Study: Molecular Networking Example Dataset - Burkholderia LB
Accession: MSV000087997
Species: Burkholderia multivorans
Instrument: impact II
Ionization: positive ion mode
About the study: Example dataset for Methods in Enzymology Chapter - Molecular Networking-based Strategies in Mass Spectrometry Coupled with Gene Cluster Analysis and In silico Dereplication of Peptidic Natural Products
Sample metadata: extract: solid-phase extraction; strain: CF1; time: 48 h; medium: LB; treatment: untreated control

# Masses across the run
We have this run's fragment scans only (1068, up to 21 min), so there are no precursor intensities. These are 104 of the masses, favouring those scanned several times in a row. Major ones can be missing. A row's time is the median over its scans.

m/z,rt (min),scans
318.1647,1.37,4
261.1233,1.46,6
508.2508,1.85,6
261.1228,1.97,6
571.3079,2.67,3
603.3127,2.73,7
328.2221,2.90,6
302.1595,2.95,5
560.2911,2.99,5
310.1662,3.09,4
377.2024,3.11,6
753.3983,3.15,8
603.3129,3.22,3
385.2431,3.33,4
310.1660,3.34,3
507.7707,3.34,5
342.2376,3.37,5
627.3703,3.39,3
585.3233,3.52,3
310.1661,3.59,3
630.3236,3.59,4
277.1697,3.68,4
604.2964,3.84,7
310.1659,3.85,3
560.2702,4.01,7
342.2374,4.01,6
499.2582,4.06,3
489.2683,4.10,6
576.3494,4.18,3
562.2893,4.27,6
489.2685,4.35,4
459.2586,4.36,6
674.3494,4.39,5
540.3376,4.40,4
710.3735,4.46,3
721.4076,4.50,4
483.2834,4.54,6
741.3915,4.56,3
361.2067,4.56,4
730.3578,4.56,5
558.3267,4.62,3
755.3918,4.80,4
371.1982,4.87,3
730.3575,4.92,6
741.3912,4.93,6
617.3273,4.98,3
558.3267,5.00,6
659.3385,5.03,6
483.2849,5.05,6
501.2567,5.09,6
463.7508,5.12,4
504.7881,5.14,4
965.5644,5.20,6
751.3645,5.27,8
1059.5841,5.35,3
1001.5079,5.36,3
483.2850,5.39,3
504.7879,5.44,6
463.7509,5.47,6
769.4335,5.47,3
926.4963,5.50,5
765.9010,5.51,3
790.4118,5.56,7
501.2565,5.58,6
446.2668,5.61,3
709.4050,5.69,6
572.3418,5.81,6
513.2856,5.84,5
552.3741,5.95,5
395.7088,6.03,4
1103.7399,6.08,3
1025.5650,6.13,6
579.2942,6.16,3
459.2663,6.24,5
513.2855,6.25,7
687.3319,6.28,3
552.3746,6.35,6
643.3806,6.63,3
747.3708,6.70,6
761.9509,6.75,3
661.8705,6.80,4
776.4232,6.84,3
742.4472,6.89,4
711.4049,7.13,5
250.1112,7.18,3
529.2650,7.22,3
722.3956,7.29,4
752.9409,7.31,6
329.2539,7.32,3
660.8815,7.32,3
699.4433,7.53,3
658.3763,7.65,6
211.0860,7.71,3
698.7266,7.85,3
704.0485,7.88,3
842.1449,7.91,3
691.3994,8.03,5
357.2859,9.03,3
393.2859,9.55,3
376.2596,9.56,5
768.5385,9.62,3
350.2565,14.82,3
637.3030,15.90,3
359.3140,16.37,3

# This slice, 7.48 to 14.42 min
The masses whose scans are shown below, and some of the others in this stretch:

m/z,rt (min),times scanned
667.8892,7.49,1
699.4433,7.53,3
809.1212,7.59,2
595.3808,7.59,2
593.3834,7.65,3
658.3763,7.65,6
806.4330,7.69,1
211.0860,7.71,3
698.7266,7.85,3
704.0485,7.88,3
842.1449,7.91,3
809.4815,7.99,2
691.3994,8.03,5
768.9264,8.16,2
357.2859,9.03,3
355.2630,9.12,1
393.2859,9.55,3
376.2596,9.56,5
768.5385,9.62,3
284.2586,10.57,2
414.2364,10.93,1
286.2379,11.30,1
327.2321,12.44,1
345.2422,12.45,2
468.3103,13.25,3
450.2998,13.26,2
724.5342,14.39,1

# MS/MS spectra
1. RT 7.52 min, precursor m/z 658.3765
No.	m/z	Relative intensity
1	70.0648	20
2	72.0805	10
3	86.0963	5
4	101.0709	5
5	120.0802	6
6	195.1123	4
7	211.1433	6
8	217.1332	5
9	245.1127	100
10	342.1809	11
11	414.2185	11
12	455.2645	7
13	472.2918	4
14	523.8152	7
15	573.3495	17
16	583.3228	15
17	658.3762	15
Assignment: Small ions: 120.0802 C8H10N+, 72.0805 C4H10N+, 70.0648 C4H8N+. No formula scored well. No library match.

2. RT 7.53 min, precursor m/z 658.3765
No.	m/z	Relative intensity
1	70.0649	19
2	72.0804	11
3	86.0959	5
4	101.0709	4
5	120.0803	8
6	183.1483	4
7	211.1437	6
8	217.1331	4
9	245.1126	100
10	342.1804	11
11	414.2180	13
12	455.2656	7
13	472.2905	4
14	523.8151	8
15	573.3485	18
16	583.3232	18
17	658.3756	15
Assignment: Small ions: 120.0803 C8H10N+, 72.0804 C4H10N+, 70.0649 C4H8N+. No formula scored well. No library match.

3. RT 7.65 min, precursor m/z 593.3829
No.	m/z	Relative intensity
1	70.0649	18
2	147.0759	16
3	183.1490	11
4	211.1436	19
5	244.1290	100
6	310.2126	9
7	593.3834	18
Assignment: Small ions: 147.0759 C5H11N2O3+, 70.0649 C4H8N+. No formula scored well. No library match.

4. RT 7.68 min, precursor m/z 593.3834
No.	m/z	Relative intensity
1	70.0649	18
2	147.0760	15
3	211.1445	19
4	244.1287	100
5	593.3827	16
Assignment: Small ions: 147.0760 C5H11N2O3+, 70.0649 C4H8N+. No formula scored well. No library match.

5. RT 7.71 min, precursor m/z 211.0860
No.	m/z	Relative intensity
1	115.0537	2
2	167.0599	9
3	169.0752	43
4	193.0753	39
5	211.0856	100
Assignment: Neutral losses: H2O to 193.0753, C2H2O to 169.0752. Likely 1-acetyl beta carboline, CC(=O)c1nccc2c1[nH]c1ccccc12 (C13H10N2O, [M+H]+). Confidence 0.74.
Possible structures for C13H10N2O [M+H]+ (probability):
  1-acetyl beta carboline, CC(=O)c1nccc2c1[nH]c1ccccc12 (74%)
  1-(3H-benzo[e]benzimidazol-2-yl)ethanone, CC(=O)c1nc2c(ccc3ccccc32)[nH]1 (5%)
  something else (21%)

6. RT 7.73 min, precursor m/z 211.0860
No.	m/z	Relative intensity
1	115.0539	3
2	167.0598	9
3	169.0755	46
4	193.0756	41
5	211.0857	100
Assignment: Neutral losses: H2O to 193.0756, C2H2O to 169.0755. Likely 1-acetyl beta carboline, CC(=O)c1nccc2c1[nH]c1ccccc12 (C13H10N2O, [M+H]+). Confidence 0.74.
Possible structures for C13H10N2O [M+H]+ (probability):
  1-acetyl beta carboline, CC(=O)c1nccc2c1[nH]c1ccccc12 (74%)
  1-(3H-benzo[e]benzimidazol-2-yl)ethanone, CC(=O)c1nc2c(ccc3ccccc32)[nH]1 (5%)
  something else (21%)

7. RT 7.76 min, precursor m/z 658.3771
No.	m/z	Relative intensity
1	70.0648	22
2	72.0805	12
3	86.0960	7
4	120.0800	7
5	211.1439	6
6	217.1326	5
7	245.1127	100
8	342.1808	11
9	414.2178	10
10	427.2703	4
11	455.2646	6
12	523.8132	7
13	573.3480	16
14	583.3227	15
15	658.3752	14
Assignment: Small ions: 120.0800 C8H10N+, 86.0960 C5H12N+, 72.0805 C4H10N+, 70.0648 C4H8N+. No formula scored well. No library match.

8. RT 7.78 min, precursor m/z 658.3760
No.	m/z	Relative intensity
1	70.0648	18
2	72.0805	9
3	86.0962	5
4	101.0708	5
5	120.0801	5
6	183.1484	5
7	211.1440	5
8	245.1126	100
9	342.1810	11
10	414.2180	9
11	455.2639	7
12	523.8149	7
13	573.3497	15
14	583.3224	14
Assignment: Small ions: 120.0801 C8H10N+, 101.0708 C4H9N2O+, 72.0805 C4H10N+, 70.0648 C4H8N+. No formula scored well. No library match.

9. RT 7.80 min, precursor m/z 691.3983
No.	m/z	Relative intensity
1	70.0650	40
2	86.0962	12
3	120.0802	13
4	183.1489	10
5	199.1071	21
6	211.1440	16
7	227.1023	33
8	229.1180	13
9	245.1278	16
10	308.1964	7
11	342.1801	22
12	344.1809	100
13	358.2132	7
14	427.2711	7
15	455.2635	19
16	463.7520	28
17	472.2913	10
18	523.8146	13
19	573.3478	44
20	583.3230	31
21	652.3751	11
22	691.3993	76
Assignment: Small ions: 120.0802 C8H10N+, 86.0962 C5H12N+, 70.0650 C4H8N+. No formula scored well. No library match.

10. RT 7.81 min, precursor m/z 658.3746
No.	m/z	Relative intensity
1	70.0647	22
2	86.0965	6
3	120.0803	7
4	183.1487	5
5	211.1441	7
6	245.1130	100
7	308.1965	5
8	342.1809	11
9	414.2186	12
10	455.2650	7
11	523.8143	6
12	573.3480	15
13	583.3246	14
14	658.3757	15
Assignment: Small ions: 120.0803 C8H10N+, 86.0965 C5H12N+, 70.0647 C4H8N+. No formula scored well. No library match.

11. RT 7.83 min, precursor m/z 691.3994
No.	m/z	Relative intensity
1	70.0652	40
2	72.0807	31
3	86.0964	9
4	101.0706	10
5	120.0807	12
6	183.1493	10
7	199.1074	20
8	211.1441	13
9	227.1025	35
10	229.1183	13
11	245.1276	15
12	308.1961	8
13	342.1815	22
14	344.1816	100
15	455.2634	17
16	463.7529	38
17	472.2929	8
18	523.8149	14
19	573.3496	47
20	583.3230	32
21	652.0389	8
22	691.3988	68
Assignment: Small ions: 120.0807 C8H10N+, 101.0706 C4H9N2O+, 86.0964 C5H12N+, 72.0807 C4H10N+, 70.0652 C4H8N+. No formula scored well. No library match.

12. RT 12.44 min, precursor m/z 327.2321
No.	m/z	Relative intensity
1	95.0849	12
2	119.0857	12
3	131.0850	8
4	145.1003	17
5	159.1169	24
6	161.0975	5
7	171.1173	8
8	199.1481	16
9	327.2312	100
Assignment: Best ion formula, uncertain: C22H31O2+. This scan alone may not settle the call. Confidence 0.76.

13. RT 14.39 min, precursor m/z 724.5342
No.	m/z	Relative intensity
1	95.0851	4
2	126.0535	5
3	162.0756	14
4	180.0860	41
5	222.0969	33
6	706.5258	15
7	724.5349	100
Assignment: Neutral losses: H2O to 706.5258. Tentatively Bacteriohopanepentol ether, CC(CC(O)C(O)C(O)C(O)COC1C(N)C(O)C(O)C1(O)CO)C1CCC2(C)C1CCC1(C)C2CCC2C3(C)CCCC(C)(C)C3CCC21C or a related isomer (C41H73NO9, [M+H]+). Confidence 0.52.
Possible structures for C41H73NO9 [M+H]+ (probability):
  Bacteriohopanepentol ether, CC(CC(O)C(O)C(O)C(O)COC1C(N)C(O)C(O)C1(O)CO)C1CCC2(C)C1CCC1(C)C2CCC2C3(C)CCCC(C)(C)C3CCC21C (43%)
  something else (57%)

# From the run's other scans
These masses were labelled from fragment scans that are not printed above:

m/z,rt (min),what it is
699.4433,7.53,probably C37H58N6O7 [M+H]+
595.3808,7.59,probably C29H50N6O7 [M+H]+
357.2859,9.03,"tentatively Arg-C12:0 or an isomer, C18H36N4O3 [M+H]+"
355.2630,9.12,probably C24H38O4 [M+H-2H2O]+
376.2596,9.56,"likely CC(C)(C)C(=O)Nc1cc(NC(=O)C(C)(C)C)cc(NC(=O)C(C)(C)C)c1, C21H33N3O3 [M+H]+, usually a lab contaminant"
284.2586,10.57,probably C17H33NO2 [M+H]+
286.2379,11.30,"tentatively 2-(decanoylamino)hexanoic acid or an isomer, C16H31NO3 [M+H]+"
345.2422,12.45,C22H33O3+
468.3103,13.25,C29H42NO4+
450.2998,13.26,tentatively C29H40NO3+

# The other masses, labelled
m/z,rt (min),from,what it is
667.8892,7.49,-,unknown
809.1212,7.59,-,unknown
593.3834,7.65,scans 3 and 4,unknown
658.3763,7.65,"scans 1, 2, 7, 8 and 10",unknown
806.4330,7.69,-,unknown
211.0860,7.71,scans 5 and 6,"likely 1-acetyl beta carboline, C13H10N2O [M+H]+"
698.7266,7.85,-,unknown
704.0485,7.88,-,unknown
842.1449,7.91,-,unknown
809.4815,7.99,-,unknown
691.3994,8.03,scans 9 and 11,unknown
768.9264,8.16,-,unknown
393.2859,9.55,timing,"probably [M+NH4]+ of the molecule that gives 376.2596 (C21H33N3O3), usually a lab contaminant"
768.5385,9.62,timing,"probably [2M+NH4]+ of the molecule that gives 376.2596 (C21H33N3O3), usually a lab contaminant"
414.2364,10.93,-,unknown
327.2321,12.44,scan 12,tentatively C22H31O2+
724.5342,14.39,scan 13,"tentatively Bacteriohopanepentol ether or an isomer, C41H73NO9 [M+H]+"

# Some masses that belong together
- At 9.56 min, 3 masses probably come from one molecule, likely CC(C)(C)C(=O)Nc1cc(NC(=O)C(C)(C)C)cc(NC(=O)C(C)(C)C)c1 (C21H33N3O3), usually a lab contaminant: 376.2596 [M+H]+, 393.2859 [M+NH4]+ and 768.5385 [2M+NH4]+.